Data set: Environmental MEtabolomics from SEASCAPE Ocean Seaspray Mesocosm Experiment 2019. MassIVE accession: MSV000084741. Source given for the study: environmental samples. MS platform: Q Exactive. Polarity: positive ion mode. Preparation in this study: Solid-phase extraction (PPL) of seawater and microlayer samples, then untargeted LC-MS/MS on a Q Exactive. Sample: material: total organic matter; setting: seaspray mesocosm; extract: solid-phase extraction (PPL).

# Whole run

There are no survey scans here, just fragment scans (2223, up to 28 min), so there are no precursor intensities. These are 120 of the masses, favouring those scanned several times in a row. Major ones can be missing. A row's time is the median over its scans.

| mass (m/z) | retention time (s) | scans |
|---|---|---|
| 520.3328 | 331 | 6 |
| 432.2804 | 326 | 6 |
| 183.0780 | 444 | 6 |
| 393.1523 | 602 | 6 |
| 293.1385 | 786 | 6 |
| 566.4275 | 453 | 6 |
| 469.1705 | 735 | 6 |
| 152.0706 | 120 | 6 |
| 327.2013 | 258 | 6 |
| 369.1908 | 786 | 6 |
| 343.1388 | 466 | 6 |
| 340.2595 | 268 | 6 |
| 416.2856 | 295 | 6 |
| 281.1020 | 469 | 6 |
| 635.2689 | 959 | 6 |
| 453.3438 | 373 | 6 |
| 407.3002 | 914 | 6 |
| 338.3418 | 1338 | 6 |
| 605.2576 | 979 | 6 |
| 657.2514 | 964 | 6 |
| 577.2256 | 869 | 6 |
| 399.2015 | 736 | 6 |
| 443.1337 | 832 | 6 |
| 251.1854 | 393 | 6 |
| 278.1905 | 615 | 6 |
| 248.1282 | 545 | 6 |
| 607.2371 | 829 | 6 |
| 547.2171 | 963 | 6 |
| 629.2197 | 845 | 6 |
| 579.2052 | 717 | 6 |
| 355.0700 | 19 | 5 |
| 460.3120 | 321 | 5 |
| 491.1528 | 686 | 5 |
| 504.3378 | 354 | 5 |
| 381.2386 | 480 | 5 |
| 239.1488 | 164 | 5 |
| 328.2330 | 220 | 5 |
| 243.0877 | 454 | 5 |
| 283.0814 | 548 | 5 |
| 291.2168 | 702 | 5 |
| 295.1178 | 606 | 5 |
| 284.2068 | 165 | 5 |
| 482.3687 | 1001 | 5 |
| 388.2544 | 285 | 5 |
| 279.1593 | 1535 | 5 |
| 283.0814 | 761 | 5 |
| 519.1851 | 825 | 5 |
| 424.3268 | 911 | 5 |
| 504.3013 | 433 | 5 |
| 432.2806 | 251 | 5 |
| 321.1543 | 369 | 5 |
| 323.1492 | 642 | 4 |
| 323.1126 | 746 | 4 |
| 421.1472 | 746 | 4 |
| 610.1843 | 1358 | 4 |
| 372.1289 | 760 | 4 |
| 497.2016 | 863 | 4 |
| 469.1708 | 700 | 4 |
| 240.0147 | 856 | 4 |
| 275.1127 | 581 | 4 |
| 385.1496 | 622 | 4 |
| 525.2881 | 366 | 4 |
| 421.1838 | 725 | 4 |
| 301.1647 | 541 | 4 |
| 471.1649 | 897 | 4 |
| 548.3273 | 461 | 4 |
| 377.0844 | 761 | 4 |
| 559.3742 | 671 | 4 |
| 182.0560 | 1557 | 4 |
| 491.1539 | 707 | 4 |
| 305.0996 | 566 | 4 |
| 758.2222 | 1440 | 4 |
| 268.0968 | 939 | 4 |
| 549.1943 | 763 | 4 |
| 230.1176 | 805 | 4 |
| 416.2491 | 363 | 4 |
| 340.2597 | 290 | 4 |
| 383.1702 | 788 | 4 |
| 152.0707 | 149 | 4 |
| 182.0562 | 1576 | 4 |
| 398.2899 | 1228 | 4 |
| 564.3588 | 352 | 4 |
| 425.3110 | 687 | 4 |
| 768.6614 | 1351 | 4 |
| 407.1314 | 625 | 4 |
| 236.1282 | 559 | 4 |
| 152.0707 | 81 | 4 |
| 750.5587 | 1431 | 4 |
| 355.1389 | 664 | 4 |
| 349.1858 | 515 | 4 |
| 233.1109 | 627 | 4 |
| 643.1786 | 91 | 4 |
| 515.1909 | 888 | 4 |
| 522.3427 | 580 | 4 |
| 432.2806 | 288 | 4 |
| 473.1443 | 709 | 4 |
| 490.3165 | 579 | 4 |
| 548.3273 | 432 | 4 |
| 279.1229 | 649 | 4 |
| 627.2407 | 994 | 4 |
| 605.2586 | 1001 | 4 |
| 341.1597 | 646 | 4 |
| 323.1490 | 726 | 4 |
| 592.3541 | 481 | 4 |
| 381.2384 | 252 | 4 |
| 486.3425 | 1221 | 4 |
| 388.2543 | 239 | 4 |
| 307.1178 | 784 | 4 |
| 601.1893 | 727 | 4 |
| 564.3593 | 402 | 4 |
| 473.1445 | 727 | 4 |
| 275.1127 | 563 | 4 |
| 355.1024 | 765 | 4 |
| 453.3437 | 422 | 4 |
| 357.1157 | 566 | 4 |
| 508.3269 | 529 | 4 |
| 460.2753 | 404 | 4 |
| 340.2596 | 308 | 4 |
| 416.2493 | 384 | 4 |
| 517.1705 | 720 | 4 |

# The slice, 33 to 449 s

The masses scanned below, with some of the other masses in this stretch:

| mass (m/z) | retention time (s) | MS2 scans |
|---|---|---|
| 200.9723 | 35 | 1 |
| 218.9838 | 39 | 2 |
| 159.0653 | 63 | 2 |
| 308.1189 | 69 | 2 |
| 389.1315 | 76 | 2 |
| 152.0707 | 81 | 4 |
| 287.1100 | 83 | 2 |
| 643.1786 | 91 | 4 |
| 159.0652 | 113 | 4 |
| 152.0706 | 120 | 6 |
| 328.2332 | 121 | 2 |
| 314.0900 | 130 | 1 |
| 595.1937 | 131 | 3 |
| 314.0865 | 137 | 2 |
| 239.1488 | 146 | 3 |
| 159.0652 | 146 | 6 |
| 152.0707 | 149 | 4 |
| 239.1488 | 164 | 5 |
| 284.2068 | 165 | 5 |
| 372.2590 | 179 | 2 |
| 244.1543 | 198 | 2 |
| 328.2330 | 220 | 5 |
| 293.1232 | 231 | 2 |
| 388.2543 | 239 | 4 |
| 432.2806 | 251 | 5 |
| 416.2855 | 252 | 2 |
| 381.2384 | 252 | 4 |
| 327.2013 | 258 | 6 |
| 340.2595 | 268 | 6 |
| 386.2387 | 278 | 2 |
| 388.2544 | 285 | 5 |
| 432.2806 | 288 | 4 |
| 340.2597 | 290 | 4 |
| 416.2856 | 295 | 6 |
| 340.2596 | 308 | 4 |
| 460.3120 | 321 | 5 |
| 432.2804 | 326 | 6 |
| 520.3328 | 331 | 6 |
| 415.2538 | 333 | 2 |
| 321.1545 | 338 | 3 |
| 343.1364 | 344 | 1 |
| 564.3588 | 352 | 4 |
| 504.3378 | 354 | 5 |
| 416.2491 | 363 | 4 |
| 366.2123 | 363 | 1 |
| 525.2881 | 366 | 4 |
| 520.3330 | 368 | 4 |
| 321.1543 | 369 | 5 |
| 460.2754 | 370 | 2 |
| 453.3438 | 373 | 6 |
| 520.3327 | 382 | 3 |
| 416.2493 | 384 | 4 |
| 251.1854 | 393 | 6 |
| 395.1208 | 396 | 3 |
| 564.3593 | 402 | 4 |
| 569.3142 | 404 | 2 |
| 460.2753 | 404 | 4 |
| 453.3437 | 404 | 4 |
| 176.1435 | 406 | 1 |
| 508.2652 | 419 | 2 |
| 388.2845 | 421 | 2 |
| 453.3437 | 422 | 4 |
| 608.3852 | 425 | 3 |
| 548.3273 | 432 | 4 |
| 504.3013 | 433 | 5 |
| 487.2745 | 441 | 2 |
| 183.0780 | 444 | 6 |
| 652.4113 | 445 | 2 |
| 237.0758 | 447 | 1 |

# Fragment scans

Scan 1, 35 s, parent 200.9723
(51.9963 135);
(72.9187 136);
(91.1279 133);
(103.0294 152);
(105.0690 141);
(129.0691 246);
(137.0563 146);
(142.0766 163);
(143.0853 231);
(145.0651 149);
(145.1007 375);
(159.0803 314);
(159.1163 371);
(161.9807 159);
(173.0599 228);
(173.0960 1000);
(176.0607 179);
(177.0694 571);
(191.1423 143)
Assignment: Probably not a sample metabolite as such: calcium adduct ion, CaC8H3NO3+. A better scan would help confirm this.

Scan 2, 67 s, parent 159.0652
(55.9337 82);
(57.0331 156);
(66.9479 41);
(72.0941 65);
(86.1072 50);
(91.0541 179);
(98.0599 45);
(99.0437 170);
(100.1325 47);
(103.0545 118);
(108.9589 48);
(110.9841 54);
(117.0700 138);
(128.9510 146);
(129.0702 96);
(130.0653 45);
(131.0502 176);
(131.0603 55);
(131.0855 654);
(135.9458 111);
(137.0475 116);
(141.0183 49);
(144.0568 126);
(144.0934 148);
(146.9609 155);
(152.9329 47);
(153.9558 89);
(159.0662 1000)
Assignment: Fragment formulas: 99.0437 C5H7O2+, 57.0331 C3H5O+. Best ion formula, uncertain: C7H11O4+.

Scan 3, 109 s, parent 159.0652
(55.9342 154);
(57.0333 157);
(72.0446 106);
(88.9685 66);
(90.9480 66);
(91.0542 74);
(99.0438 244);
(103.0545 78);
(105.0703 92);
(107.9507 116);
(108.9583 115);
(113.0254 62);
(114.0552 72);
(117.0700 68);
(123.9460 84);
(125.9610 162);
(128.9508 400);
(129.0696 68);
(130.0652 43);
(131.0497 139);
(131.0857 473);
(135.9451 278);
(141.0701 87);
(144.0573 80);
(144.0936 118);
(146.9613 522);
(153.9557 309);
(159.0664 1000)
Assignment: Peaks explained: 99.0438 C5H7O2+, 57.0333 C3H5O+. Likely formula C7H10O4 ([M+H]+, ion C7H11O4+).

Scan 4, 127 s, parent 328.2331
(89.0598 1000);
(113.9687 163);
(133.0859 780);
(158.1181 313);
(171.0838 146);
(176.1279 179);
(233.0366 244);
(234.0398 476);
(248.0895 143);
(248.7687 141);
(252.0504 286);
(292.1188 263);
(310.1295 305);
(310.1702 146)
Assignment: Best ion formula, uncertain: C14H34NO7+. A better scan would help confirm this.

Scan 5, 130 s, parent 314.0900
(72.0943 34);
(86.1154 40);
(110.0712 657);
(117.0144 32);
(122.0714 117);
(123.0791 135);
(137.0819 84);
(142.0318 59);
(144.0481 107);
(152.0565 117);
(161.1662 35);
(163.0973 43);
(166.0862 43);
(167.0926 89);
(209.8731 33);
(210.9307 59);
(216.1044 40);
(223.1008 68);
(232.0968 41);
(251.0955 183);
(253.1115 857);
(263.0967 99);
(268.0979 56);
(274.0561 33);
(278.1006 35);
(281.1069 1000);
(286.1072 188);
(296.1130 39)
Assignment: By mass alone: 167.0926 C7H11N4O+, 137.0819 C6H9N4+, 122.0714 C6H8N3+, 110.0712 C5H8N3+. Commonly read as 110.0712 (histidine immonium), though other structures fit.

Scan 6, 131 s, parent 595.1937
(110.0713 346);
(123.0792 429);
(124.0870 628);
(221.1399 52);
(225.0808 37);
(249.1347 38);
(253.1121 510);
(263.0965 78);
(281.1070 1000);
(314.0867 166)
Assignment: By mass alone: 124.0870 C6H10N3+, 110.0713 C5H8N3+. Commonly read as 110.0713 (histidine immonium), though other structures fit.

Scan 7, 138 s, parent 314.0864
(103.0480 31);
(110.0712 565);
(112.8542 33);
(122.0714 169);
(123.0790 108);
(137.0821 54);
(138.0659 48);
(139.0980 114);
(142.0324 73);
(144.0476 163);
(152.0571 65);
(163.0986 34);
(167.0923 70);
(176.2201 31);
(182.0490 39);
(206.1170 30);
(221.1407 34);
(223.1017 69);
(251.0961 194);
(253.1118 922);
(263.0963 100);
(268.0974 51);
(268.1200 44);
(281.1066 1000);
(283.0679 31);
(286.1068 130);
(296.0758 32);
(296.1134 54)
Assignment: By mass alone: 167.0923 C7H11N4O+, 139.0980 C6H11N4+, 137.0821 C6H9N4+, 122.0714 C6H8N3+, 110.0712 C5H8N3+. Commonly read as 110.0712 (histidine immonium), though other structures fit.

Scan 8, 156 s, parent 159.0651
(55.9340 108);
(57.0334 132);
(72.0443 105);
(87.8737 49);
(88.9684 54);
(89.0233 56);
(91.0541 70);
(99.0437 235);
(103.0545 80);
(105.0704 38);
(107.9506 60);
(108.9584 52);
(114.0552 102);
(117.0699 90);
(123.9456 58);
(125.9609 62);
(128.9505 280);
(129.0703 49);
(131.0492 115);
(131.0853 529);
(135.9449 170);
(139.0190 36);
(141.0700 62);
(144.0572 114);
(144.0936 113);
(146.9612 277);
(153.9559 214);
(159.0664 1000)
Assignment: Assigned ions: 99.0437 C5H7O2+, 57.0334 C3H5O+. Likely formula C7H10O4 ([M+H]+, ion C7H11O4+).

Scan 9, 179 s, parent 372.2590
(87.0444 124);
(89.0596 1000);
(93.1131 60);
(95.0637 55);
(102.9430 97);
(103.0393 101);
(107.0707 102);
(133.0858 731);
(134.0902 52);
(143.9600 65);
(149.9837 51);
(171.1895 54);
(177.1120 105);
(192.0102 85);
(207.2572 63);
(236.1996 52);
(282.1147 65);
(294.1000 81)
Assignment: Assigned product ions: 133.0858 C6H13O3+, 89.0596 C4H9O2+, 87.0444 C4H7O2+. Likely formula C16H34O8 ([M+NH4]+, ion C16H38NO8+).
Structure candidates for C16H34O8 [M+NH4]+, most likely first: CCOCCOCCOCCOCCOCCOCCOCCO, p=12%; other, p=88%

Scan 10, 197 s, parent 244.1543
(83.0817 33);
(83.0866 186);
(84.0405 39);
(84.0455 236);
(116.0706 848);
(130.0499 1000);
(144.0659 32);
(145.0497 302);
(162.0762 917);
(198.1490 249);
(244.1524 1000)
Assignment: Mass differences fit CH2O2 to 198.1490. By mass alone: 162.0762 C6H12NO4+, 145.0497 C6H9O4+, 130.0499 C5H8NO3+, 116.0706 C5H10NO2+.

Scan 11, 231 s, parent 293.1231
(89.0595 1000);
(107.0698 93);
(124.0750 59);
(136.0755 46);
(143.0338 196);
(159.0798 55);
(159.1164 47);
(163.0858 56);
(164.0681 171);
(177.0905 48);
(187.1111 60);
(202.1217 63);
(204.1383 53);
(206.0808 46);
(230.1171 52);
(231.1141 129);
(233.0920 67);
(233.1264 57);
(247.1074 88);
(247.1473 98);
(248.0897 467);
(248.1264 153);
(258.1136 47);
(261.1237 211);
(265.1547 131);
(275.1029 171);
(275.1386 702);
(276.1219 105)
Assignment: Likely formula C12H20O8 ([M+H]+, ion C12H21O8+). A better scan would help confirm this.
Structure candidates for C12H20O8 [M+H]+, most likely first: bis[2-(2-hydroxyethoxy)ethyl] (Z)-but-2-enedioate, O=C(C=CC(=O)OCCOCCO)OCCOCCO, p=40%; bis(4,4-dihydroxybutyl) (Z)-but-2-enedioate, O=C(C=CC(=O)OCCCC(O)O)OCCCC(O)O, p=3%; other, p=57%

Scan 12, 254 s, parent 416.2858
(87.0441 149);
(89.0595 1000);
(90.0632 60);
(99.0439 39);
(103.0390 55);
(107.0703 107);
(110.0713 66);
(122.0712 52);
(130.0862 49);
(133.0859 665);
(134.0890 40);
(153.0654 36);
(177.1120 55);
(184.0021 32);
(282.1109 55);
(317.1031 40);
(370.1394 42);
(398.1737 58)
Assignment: Fragment formulas: 177.1120 C8H17O4+, 133.0859 C6H13O3+, 107.0703 C4H11O3+, 103.0390 C4H7O3+, 89.0595 C4H9O2+, 87.0441 C4H7O2+. Likely formula C18H38O9 ([M+NH4]+, ion C18H42NO9+). Class: Organooxygen compounds.
Structure candidates for C18H38O9 [M+NH4]+, most likely first: 3,6,9,12,15,18,21,24-octaoxahexacosan-1-ol, CCOCCOCCOCCOCCOCCOCCOCCOCCO, p=22%; OCCOCCOCCOCCCCOCCOCCOCCOCCO, p=11%; other, p=67%

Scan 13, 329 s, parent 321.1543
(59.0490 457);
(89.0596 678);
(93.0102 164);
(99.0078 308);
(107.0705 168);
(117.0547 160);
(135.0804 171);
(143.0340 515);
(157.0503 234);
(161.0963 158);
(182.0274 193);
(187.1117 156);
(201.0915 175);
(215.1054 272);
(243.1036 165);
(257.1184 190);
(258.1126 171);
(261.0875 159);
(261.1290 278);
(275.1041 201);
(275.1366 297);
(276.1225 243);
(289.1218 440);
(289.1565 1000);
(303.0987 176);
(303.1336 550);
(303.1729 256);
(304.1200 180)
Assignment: By mass alone: 157.0503 C8H5N4+, 143.0340 C6H7O4+, 99.0078 C4H3O3+, 89.0596 C4H9O2+, 59.0490 C3H7O+. Commonly read as 89.0596 (polyethylene glycol unit), though other structures fit.

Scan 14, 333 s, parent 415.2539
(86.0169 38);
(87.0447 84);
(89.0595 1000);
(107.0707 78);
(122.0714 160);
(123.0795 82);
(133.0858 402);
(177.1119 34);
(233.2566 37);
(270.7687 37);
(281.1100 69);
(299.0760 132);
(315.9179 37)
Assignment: Fragments: 133.0858 C6H13O3+, 89.0595 C4H9O2+. [M+H]+ of C18H38O10, probably Nonaethylene glycol, OCCOCCOCCOCCOCCOCCOCCOCCOCCO. Class: Organooxygen compounds.
Structure candidates for C18H38O10 [M+H]+, most likely first: Nonaethylene glycol, OCCOCCOCCOCCOCCOCCOCCOCCOCCO, p=79%; other, p=21%

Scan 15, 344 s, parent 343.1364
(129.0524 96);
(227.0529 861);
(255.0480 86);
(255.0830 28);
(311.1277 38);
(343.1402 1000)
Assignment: Candidate ion formulas, none certain: C14H24NaO8+, score 0.64; C20H23O3S+, score 0.33. If right, neutral C14H24O8, [M+Na]+. Under C14H24NaO8+: assigned ions: 255.0480 C9H12NaO7+, 227.0529 C8H12NaO6+, 129.0524 C4H10NaO3+.

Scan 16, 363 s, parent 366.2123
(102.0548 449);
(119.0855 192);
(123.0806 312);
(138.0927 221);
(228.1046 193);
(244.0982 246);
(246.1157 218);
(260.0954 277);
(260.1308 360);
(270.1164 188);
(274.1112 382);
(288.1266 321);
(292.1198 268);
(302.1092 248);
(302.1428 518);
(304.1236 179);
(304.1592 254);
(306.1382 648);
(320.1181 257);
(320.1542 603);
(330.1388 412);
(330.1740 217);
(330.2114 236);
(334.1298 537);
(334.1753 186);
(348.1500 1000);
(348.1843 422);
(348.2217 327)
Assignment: By mass alone: 123.0806 C8H11O+, 119.0855 C9H11+, 102.0548 C4H8NO2+.

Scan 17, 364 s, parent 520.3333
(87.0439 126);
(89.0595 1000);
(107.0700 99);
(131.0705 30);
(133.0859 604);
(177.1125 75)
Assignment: Assigned product ions: 177.1125 C8H17O4+, 133.0859 C6H13O3+, 131.0705 C6H11O3+, 89.0595 C4H9O2+, 87.0439 C4H7O2+. Neutral formula C22H46O12 ([M+NH4]+); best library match undecaethylene glycol, SMILES OCCOCCOCCOCCOCCOCCOCCOCCOCCOCCOCCO. Belongs to Organic oxygen compounds / Organooxygen compounds.

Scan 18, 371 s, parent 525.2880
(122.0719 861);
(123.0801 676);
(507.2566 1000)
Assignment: Comes out with scan 17, and together they fit one molecule, C22H46O12, as [M+NH4]+ there and [M+Na]+ here. So this ion is probably C22H46NaO12+.

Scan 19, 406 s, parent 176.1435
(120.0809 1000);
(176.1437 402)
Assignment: Composition C12H18N+; not identified further. A better scan would help confirm this.

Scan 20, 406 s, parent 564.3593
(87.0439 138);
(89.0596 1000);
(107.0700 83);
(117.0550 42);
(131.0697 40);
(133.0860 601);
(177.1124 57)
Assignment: Assigned ions: 133.0860 C6H13O3+, 89.0596 C4H9O2+, 87.0439 C4H7O2+. Level 3: C24H50O13 | [M+NH4]+ | dodecaethylene glycol or isomer | OCCOCCOCCOCCOCCOCCOCCOCCOCCOCCOCCOCCO

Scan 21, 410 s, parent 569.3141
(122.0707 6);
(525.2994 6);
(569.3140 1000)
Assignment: Comes out with scan 20, and the two masses fit one molecule, C24H50O13, as [M+NH4]+ there and [M+Na]+ here. The ion is then C24H50NaO13+.

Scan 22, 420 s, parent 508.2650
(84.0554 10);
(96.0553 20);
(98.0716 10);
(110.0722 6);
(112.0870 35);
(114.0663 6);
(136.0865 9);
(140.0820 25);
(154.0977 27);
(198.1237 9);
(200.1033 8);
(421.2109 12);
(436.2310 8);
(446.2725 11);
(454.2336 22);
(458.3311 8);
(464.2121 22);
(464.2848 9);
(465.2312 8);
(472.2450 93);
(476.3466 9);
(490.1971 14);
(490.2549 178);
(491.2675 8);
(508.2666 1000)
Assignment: Candidate ion formulas, none certain: C25H38N3O8+, score 0.83. If right, neutral C25H37N3O8, [M+H]+. Under C25H38N3O8+: fragment formulas: 490.2549 C25H36N3O7+, 472.2450 C25H34N3O6+, 112.0870 C5H10N3+. Mass differences fit H2O to 490.2549, 3 H2O to 454.2336.

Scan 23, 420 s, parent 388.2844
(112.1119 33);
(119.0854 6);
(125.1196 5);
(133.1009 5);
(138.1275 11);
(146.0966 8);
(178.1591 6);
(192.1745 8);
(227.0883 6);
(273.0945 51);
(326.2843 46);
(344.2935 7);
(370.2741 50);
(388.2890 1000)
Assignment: Mass differences fit H2O to 370.2741, CO2 to 344.2935. By mass alone: 146.0966 C10H12N+, 138.1275 C9H16N+, 133.1009 C10H13+, 119.0854 C9H11+, 112.1119 C7H14N+.

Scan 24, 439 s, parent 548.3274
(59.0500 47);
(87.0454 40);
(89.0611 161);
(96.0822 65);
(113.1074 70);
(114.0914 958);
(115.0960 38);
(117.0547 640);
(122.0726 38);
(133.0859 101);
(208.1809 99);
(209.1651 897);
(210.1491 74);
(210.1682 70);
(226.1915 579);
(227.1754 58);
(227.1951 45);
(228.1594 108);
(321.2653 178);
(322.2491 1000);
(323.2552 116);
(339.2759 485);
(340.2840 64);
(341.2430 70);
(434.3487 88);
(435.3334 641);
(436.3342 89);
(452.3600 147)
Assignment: Assigned product ions: 228.1594 C12H22NO3+, 133.0859 C6H13O3+, 117.0547 C5H9O3+. Best ion formula, uncertain: C23H50NO13+.

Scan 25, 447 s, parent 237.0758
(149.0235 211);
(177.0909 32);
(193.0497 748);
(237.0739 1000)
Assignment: Candidate ion formulas, none certain: C12H13O5+, score 0.90. If right, neutral C12H12O5, [M+H]+. Under C12H13O5+: assigned ions: 193.0497 C10H9O4+, 149.0235 C8H5O3+.

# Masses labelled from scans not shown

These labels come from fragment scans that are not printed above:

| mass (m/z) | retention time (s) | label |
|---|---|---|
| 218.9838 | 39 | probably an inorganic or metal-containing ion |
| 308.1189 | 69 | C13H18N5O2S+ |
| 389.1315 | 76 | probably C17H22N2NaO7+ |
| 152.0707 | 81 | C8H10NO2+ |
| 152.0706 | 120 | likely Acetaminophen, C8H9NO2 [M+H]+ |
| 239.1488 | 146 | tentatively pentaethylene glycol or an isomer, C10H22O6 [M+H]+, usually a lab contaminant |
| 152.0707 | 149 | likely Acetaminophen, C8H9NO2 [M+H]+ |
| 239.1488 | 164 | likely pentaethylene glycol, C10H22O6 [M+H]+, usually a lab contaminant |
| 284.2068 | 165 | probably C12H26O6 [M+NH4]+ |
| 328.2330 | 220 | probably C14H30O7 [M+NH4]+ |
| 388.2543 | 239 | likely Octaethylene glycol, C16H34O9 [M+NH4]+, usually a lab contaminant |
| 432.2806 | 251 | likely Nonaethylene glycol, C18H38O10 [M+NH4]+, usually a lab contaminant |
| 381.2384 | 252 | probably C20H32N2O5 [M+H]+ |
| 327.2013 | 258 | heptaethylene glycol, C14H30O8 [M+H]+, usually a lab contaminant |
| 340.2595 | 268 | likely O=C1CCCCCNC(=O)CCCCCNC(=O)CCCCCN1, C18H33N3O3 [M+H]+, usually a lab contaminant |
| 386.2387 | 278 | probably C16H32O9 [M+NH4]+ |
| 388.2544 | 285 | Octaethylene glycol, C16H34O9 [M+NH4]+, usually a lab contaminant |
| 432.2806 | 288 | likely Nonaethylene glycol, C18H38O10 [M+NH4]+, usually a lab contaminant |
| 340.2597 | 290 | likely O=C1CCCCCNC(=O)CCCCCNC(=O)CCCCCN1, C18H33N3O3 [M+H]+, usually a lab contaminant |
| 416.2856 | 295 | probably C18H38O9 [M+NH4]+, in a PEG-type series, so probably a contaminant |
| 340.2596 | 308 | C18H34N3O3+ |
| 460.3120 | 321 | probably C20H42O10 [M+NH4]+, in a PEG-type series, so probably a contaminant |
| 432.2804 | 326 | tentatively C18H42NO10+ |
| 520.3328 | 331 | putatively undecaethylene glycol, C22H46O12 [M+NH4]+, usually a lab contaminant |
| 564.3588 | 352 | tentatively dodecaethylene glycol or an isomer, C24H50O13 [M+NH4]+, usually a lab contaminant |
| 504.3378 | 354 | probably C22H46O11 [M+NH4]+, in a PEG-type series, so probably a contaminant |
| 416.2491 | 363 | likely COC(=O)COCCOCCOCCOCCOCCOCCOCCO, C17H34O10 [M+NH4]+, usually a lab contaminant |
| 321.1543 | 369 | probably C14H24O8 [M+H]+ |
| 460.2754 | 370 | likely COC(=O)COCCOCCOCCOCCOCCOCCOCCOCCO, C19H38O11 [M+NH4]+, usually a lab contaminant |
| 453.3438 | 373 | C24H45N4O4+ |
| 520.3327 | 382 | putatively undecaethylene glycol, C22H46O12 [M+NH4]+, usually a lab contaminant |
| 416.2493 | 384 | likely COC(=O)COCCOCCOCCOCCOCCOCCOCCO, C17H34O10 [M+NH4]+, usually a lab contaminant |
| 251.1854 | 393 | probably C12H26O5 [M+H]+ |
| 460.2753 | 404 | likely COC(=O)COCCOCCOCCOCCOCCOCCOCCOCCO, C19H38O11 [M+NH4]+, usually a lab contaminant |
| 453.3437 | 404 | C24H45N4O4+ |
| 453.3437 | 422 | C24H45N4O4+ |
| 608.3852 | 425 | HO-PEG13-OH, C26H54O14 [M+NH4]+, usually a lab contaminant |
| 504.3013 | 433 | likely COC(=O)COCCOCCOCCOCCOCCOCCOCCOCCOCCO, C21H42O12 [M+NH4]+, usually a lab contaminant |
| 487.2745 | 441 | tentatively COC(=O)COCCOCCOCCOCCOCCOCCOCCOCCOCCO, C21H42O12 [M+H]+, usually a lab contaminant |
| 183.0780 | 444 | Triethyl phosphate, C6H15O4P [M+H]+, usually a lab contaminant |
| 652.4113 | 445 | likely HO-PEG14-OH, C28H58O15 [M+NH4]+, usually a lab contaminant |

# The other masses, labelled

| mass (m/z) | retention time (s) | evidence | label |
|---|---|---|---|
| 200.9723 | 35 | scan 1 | probably a calcium adduct ion |
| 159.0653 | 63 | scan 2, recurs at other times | tentatively C7H11O4+ (perhaps background, or a peak's tail) |
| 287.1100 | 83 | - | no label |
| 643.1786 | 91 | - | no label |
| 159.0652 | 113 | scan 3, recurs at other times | probably C7H10O4 [M+H]+ (perhaps background, or a peak's tail) |
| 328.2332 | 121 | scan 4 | tentatively C14H34NO7+ |
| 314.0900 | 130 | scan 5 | no label |
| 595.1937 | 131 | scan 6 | no label |
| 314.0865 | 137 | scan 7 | no label |
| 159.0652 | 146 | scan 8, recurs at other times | probably C7H10O4 [M+H]+ (perhaps background, or a peak's tail) |
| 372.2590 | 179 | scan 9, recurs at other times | probably C16H34O8 [M+NH4]+ (perhaps background, or a peak's tail) |
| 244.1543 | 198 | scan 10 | no label |
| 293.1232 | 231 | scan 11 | probably C12H20O8 [M+H]+ |
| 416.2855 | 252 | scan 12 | probably C18H38O9 [M+NH4]+, in a PEG-type series, so probably a contaminant |
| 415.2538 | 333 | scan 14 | likely Nonaethylene glycol, C18H38O10 [M+H]+, usually a lab contaminant |
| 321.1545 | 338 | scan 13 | no label |
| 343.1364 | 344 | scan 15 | no label |
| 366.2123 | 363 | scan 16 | no label |
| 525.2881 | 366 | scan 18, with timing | probably [M+Na]+ of the molecule that gives 520.3330 (putatively undecaethylene glycol), usually a lab contaminant |
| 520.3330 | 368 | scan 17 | putatively undecaethylene glycol, C22H46O12 [M+NH4]+, usually a lab contaminant |
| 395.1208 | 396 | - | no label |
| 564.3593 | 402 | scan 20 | tentatively dodecaethylene glycol or an isomer, C24H50O13 [M+NH4]+, usually a lab contaminant |
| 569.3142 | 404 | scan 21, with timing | probably [M+Na]+ of the molecule that gives 564.3593 (tentatively dodecaethylene glycol or an isomer), usually a lab contaminant |
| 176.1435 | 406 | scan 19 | probably C12H18N+ |
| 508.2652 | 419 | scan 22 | no label |
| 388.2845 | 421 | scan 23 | no label |
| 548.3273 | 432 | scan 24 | tentatively C23H50NO13+, in a PEG-type series, so probably a contaminant |
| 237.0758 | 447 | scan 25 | no label |

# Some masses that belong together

- At 368 s, 2 masses probably come from one molecule, putatively undecaethylene glycol (C22H46O12), usually a lab contaminant: 520.3330 [M+NH4]+ and 525.2881 [M+Na]+.
- At 402 s, 2 masses probably come from one molecule, tentatively dodecaethylene glycol or an isomer (C24H50O13), usually a lab contaminant: 564.3593 [M+NH4]+ and 569.3142 [M+Na]+.